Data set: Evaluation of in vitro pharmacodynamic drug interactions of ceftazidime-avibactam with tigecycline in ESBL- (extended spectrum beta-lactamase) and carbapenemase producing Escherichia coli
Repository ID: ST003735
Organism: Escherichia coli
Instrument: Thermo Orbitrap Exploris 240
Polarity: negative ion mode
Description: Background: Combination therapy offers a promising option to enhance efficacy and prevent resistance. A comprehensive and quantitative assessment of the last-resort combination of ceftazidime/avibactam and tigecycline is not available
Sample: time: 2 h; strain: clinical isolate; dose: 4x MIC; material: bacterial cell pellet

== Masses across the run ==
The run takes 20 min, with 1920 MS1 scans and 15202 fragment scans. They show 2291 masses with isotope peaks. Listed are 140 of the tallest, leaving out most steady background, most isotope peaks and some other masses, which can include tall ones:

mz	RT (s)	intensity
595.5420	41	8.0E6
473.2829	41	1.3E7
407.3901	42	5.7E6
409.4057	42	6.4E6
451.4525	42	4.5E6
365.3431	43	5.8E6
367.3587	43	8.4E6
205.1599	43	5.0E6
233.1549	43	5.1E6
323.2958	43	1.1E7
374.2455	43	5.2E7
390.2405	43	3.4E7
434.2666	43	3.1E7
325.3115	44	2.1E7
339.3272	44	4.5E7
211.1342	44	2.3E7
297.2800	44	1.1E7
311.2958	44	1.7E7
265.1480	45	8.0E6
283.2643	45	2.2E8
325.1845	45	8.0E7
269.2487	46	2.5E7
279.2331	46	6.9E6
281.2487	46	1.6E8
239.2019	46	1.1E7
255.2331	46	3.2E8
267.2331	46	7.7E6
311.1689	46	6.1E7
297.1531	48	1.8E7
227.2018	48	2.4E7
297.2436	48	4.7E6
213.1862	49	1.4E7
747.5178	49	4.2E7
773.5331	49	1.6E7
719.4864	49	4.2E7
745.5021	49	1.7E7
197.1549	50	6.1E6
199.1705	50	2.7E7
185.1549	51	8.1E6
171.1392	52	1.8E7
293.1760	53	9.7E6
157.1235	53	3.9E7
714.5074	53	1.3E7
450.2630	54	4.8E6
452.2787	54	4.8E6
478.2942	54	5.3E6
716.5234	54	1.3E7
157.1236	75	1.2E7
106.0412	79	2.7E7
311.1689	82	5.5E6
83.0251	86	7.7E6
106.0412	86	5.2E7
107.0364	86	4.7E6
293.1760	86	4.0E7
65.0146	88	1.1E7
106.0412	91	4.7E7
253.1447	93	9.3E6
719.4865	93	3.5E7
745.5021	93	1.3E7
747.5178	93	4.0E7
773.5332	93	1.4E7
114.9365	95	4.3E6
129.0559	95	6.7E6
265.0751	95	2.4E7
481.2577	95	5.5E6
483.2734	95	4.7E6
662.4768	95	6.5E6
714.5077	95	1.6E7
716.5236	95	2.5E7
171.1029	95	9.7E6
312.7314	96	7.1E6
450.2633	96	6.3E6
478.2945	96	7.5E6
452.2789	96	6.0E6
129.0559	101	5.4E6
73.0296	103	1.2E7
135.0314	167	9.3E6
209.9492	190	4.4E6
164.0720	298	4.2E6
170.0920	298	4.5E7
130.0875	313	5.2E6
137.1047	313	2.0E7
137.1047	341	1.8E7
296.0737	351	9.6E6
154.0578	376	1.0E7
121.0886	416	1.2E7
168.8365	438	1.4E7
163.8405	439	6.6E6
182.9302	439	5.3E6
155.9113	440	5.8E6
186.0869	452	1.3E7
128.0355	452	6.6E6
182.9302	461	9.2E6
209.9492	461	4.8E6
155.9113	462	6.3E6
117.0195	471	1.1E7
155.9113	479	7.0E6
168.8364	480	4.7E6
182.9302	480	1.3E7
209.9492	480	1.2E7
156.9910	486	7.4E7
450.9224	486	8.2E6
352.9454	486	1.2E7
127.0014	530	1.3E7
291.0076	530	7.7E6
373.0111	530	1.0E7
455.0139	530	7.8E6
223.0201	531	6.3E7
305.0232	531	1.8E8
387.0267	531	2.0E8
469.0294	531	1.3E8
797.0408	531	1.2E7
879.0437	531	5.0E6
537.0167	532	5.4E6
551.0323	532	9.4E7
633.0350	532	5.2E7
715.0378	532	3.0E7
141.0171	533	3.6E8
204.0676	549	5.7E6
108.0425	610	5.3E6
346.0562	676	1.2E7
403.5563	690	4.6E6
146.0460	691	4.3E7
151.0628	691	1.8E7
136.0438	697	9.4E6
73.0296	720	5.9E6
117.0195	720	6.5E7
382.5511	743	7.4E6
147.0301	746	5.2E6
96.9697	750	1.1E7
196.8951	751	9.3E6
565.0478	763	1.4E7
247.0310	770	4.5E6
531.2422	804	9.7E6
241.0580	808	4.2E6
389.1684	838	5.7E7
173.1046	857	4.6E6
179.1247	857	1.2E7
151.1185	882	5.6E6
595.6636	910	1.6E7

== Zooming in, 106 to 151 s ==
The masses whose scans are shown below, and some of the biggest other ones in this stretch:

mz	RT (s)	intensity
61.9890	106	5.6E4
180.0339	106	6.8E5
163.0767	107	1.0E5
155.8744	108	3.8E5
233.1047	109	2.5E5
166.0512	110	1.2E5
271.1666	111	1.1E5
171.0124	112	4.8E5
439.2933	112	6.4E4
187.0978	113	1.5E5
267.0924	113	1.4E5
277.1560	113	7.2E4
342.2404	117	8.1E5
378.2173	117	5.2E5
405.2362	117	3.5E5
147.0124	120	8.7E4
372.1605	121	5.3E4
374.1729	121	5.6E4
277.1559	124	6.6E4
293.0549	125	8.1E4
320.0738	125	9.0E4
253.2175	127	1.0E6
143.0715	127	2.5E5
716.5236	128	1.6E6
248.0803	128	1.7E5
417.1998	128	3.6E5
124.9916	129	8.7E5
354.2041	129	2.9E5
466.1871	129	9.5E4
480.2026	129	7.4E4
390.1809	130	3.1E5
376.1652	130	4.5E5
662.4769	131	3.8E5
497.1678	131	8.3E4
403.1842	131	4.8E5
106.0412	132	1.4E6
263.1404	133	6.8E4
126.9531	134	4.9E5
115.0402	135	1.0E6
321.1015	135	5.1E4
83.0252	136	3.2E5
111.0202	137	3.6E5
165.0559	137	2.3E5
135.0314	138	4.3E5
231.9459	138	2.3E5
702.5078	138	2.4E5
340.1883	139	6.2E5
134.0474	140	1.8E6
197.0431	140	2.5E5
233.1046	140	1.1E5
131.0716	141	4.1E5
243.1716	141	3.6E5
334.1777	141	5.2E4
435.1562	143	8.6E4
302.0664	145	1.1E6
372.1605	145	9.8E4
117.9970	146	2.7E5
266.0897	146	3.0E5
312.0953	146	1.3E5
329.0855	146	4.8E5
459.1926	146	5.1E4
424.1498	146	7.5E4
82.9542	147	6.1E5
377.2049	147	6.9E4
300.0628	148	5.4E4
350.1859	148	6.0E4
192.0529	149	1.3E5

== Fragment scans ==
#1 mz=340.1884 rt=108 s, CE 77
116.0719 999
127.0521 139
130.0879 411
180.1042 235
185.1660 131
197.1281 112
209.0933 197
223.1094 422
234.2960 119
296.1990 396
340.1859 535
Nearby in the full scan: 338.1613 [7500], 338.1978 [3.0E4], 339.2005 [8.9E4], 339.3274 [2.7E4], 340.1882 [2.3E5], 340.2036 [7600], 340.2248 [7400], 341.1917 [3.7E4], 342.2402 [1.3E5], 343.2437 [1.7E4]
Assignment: Precursor loses CO2 to 296.1990. Formula candidates: C16H26N3O5-, score 0.65. The first would be C16H27N3O5 as [M-H]-. Under C16H26N3O5-: assigned ions: 223.1094 C11H15N2O3-, 130.0879 C6H12NO2-, 116.0719 C5H10NO2-. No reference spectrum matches.

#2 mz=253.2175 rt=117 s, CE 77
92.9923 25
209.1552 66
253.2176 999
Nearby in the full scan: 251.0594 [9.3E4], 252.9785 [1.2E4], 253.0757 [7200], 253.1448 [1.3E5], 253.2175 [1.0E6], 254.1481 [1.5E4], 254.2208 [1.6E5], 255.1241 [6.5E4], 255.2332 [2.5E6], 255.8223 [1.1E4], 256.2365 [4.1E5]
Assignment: C16H29O2-; most likely C16H30O2 as [M-H]-. No structure assigned. This scan alone may not settle the call.

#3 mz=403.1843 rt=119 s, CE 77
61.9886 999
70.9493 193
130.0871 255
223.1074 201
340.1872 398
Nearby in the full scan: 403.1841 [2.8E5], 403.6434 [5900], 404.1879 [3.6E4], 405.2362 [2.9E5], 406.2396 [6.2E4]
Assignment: Formula candidates: C16H27N4O8-, score 0.12. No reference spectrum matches.

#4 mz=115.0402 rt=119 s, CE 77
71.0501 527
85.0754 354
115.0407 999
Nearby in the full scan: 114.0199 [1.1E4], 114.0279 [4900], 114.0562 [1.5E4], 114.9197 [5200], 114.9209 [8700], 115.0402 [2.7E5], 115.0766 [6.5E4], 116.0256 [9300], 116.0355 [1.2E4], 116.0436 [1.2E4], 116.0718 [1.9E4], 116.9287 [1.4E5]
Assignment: Precursor loses CO2 to 71.0501. C5H7O3-; most likely C5H8O3 as [M-H]-. No structure assigned. This scan alone may not settle the call.
Ranked candidates for C5H8O3 [M-H]-:
- 3-Oxopentanoic acid, CCC(=O)CC(=O)O 0.25
- Levulinic acid, CC(=O)CCC(=O)O 0.07
- 5-oxopentanoate, O=CCCCC(=O)O 0.07
- 2-Hydroxy-3-methylbut-2-enoic acid, CC(C)=C(O)C(=O)O 0.05
- none of these 0.56

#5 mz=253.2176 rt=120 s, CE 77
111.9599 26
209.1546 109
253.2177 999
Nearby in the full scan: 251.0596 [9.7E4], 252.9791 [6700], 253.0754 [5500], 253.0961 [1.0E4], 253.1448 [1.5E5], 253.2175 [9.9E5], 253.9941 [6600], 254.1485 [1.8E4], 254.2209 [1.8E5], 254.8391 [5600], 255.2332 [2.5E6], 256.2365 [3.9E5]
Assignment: C16H29O2-; most likely C16H30O2 as [M-H]-. No structure assigned. This scan alone may not settle the call.

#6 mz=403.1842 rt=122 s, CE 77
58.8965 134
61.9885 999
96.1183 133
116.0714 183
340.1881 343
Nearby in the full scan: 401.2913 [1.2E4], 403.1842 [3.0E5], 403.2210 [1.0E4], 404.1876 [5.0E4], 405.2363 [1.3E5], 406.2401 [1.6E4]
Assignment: Formula candidates: C16H27N4O8-, score 0.26. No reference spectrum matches.

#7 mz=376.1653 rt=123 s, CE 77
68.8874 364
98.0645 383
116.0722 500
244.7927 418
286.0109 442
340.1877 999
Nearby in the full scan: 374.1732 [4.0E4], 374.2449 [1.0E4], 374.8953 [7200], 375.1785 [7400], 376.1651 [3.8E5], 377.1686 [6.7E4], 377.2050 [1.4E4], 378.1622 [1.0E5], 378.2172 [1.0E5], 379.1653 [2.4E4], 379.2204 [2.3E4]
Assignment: Precursor loses HCl to 340.1877. Composition C16H27ClN3O5-; not identified further. This ion alone may not settle the call. Some main peaks are unassigned, so the spectrum may be mixed.

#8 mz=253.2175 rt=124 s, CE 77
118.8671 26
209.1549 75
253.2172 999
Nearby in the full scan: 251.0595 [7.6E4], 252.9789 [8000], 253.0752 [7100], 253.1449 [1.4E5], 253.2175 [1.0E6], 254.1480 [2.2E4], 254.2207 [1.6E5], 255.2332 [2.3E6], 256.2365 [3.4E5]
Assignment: C16H29O2-; most likely C16H30O2 as [M-H]-. No structure assigned. This scan alone may not settle the call.

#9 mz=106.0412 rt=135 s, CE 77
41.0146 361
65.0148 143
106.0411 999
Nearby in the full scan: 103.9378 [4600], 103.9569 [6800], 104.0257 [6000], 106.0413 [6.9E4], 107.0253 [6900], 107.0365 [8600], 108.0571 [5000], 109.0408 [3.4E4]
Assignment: Composition C5H4N3-; not identified further. May be an in-source fragment.

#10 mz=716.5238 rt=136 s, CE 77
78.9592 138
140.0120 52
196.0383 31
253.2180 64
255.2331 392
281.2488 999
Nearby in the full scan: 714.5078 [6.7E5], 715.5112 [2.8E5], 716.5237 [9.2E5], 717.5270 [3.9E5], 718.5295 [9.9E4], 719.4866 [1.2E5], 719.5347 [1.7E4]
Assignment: Level 3: PE 16:0_18:1 | C39H76NO8P | [M-H]-.

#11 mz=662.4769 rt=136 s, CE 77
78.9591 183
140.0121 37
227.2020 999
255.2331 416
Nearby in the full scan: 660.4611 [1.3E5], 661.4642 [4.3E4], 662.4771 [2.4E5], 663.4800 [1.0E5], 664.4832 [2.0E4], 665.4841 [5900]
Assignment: PE 14:0_16:0, C35H70NO8P, [M-H]-; phosphatidylethanolamine by its class-specific fragments.

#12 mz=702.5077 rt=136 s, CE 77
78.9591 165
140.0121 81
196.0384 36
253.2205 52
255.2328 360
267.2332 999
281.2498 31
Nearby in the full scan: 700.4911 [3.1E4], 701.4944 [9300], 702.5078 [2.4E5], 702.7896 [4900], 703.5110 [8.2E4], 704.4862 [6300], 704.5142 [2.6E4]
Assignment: phosphatidylethanolamine; PE 16:0_17:1; C38H74NO8P; [M-H]-.

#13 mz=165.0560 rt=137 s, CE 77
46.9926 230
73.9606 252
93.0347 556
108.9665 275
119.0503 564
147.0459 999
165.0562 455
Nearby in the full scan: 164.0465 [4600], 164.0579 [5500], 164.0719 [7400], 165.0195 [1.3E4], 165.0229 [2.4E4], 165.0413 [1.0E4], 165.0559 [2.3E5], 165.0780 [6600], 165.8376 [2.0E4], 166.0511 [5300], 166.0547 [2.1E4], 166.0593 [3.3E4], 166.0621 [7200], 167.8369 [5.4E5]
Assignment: Composition C9H9O3-; not identified further.

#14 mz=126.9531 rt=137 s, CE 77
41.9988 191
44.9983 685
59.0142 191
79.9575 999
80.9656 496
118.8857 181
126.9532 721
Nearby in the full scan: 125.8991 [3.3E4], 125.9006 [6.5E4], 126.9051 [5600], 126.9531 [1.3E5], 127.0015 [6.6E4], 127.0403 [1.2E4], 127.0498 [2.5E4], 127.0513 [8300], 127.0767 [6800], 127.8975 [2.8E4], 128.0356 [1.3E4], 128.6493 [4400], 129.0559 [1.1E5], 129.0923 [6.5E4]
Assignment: CH3O3S2-; most likely CH4O3S2 as [M-H]-. No structure assigned.
Ranked candidates for CH4O3S2 [M-H]-:
- sulfanylmethanesulfonic acid, O=S(=O)(O)CS 0.38
- sulfosulfanylmethane, CSS(=O)(=O)O 0.37
- none of these 0.25

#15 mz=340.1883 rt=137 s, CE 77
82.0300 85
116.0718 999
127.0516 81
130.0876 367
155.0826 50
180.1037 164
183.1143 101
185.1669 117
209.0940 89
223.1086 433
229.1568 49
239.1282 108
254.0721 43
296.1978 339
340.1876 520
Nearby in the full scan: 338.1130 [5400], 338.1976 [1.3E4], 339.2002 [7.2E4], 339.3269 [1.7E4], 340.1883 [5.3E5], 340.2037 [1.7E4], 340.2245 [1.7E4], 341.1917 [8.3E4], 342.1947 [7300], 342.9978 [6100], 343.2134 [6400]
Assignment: Composition C16H26N3O5-; not identified further.

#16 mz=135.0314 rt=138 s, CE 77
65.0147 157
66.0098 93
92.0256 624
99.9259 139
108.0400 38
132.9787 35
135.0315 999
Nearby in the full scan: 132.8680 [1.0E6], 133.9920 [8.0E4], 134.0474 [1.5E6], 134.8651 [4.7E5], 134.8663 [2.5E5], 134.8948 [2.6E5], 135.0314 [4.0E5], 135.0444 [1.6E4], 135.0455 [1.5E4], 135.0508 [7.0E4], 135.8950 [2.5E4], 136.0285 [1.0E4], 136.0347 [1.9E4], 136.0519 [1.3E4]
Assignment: Composition C5H3N4O-; not identified further. Class: Imidazopyrimidines.

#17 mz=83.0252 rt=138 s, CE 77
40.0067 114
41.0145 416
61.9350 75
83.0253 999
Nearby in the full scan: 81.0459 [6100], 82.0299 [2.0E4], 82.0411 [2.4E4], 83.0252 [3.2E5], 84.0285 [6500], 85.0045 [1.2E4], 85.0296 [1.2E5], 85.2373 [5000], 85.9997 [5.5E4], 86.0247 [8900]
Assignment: Composition C3H3N2O-; not identified further.
Ranked candidates for C3H4N2O [M-H]-:
- 1,3-Dihydroimidazol-2-one, O=c1[nH]cc[nH]1 0.28
- Cyanoacetamide, N#CCC(N)=O 0.05
- 4H-1,3-oxazol-5-imine, N=C1CN=CO1 0.05
- none of these 0.62

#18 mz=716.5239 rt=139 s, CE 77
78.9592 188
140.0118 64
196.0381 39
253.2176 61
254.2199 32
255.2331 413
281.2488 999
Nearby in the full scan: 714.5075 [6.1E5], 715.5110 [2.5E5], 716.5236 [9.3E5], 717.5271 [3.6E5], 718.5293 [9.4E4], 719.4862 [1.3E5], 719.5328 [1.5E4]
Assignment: Assigned product ions: 281.2488 C18H33O2-, 255.2331 C16H31O2-, 253.2176 C16H29O2-, 140.0118 C2H7NO4P-, 78.9592 O3P-. Level 3: PE 16:0_18:1 | C39H76NO8P | [M-H]-.

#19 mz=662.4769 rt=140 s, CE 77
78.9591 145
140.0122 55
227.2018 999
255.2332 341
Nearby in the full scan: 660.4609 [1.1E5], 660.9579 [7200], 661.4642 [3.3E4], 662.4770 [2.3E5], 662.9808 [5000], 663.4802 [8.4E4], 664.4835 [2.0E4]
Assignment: Lipid: PE 14:0_16:0 (C35H70NO8P, [M-H]-).

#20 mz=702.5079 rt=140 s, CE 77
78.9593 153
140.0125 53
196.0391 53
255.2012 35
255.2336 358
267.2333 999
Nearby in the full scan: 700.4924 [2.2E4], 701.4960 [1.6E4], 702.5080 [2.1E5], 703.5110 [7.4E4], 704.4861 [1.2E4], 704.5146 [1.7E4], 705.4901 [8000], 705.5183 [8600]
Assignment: Peaks explained: 267.2333 C17H31O2-, 255.2336 C16H31O2-, 196.0391 C5H11NO5P-, 140.0125 C2H7NO4P-, 78.9593 O3P-. [M-H]- of PE 16:0_17:1, C38H74NO8P (rule-based lipid annotation). Double-bond positions are not determined.

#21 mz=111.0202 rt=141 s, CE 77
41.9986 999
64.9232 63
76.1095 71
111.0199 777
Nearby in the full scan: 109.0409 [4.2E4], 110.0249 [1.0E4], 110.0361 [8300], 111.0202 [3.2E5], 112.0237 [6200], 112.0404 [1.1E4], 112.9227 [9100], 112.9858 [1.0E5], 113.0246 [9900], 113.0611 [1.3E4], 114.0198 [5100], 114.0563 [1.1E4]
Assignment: Composition C4H3N2O2-; not identified further.

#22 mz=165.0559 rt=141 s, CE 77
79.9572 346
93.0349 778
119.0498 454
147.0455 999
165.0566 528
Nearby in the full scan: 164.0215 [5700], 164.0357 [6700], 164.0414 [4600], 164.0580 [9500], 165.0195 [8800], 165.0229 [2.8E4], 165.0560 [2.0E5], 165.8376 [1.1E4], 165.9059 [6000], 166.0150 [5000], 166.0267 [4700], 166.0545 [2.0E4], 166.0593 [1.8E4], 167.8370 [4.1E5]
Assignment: Composition C9H9O3-; not identified further.

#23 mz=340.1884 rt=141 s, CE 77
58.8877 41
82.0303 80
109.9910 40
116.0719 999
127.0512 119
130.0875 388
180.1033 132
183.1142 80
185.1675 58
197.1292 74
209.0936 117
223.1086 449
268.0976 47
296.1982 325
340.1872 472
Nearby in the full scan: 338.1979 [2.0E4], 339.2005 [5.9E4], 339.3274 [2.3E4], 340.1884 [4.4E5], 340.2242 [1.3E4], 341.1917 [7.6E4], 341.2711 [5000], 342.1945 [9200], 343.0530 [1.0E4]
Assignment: Composition C16H26N3O5-; not identified further.

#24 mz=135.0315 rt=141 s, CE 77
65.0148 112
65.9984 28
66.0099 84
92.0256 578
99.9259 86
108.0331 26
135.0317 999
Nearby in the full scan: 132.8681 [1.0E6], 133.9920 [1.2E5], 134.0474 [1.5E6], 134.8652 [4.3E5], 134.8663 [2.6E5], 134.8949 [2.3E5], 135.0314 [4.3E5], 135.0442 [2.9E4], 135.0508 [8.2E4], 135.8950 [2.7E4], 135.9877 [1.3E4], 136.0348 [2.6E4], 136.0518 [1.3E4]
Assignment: Composition C5H3N4O-; not identified further. Class: Imidazopyrimidines.

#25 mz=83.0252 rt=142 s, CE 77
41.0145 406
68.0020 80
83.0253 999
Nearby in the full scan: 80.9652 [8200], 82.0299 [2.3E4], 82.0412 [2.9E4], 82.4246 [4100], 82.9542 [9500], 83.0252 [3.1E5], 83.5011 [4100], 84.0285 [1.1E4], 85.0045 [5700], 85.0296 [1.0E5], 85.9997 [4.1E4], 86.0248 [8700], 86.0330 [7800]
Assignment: C3H3N2O-; most likely C3H4N2O as [M-H]-. No structure assigned.
Ranked candidates for C3H4N2O [M-H]-:
- N-cyanoacetamide, CC(=O)NC#N 0.43
- none of these 0.57

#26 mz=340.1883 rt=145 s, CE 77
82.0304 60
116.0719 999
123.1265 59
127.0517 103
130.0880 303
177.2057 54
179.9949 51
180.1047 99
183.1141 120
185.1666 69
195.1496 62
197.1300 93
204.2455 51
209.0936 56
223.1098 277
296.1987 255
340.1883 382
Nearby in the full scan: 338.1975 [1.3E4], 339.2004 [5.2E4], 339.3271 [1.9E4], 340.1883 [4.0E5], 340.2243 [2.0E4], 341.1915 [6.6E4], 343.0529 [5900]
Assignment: Composition C16H26N3O5-; not identified further.

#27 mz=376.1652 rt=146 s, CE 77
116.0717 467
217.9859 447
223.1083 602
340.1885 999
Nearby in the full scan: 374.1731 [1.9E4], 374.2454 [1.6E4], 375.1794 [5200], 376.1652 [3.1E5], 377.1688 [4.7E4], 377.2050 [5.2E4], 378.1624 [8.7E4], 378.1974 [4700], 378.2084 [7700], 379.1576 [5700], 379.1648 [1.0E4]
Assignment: C16H27ClN3O5-; most likely C16H27N3O5 as [M+Cl]-. No structure assigned. This ion alone may not settle the call.

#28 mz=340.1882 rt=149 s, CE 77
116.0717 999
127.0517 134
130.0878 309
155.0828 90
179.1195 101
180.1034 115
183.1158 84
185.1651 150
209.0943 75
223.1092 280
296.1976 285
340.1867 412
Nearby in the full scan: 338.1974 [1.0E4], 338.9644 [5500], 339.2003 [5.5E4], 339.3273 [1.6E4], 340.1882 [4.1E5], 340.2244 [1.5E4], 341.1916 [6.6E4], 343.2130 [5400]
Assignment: Composition C16H26N3O5-; not identified further.

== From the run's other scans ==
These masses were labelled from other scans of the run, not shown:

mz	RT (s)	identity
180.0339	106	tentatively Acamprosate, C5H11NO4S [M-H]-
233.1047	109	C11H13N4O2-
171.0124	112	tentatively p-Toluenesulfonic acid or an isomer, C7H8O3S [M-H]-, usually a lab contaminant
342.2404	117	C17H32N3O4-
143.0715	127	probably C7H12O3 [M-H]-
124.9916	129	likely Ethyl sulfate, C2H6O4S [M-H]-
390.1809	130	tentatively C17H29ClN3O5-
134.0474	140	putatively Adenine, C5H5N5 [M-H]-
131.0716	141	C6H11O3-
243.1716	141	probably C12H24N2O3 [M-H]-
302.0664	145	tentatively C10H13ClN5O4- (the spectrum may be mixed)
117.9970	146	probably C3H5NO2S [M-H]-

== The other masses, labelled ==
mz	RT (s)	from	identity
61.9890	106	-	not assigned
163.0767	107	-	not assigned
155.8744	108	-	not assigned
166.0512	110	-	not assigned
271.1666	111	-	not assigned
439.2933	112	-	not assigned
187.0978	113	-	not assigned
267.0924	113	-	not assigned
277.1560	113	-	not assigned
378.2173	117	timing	probably [M+Cl]- of the molecule that gives 342.2404 (C17H33N3O4)
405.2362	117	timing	probably [M+NO3]- of the molecule that gives 342.2404 (C17H33N3O4)
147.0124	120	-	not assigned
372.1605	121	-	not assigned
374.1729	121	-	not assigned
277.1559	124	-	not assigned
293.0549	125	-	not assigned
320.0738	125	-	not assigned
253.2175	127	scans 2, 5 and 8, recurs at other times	probably C16H30O2 [M-H]- (perhaps background, or a peak's tail)
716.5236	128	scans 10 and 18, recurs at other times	PE 16:0_18:1, C39H76NO8P [M-H]- (perhaps background, or a peak's tail)
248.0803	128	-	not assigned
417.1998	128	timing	probably [M+NO3]- of the molecule that gives 390.1809 (tentatively C17H29N3O5)
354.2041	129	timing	probably [M-H]- of the molecule that gives 390.1809 (tentatively C17H29N3O5)
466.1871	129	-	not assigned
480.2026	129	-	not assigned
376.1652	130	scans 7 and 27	probably C16H27N3O5 [M+Cl]-
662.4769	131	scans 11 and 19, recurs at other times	PE 14:0_16:0, C35H70NO8P [M-H]- (perhaps background, or a peak's tail)
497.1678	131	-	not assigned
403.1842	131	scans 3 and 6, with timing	probably [M+NO3]- of the molecule that gives 376.1652 (C16H27N3O5)
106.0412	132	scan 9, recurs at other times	C5H4N3- (perhaps background, or a peak's tail)
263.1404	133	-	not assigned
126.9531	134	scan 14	probably CH4O3S2 [M-H]-
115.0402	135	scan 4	probably C5H8O3 [M-H]-
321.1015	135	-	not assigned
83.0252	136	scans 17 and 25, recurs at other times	probably C3H4N2O [M-H]- (perhaps background, or a peak's tail)
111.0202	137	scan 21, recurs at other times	C4H3N2O2- (perhaps background, or a peak's tail)
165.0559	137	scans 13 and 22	C9H9O3-
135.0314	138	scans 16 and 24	C5H3N4O-
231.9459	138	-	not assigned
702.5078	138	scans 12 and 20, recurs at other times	PE 16:0_17:1, C38H74NO8P [M-H]- (perhaps background, or a peak's tail)
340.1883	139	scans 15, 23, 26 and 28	C16H26N3O5-
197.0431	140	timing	probably [M+NO3]- of the molecule that gives 134.0474 (putatively Adenine)
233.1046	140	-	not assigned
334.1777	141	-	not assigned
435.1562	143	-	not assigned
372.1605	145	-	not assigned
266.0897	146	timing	probably [M-H]- of the molecule that gives 302.0664 (tentatively C10H13N5O4)
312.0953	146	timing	probably [M+HCOO]- of the molecule that gives 302.0664 (tentatively C10H13N5O4)
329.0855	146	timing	probably [M+NO3]- of the molecule that gives 302.0664 (tentatively C10H13N5O4)
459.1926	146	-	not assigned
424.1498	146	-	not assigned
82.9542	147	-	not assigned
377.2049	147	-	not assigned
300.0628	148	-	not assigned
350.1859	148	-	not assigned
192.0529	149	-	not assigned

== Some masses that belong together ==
- At 117 s, 3 masses probably come from one molecule, C17H33N3O4: 342.2404 [M-H]-, 378.2173 [M+Cl]- and 405.2362 [M+NO3]-.
- At 130 s, 3 masses probably come from one molecule, C17H29N3O5: 390.1809 [M+Cl]-, 354.2041 [M-H]- and 417.1998 [M+NO3]-.
- At 130 s, 2 masses probably come from one molecule, C16H27N3O5: 376.1652 [M+Cl]- and 403.1842 [M+NO3]-.
- At 140 s, 2 masses probably come from one molecule, putatively Adenine (C5H5N5): 134.0474 [M-H]- and 197.0431 [M+NO3]-.
- At 145 s, 4 masses probably come from one molecule, C10H13N5O4: 302.0664 [M+Cl]-, 266.0897 [M-H]-, 312.0953 [M+HCOO]- and 329.0855 [M+NO3]-.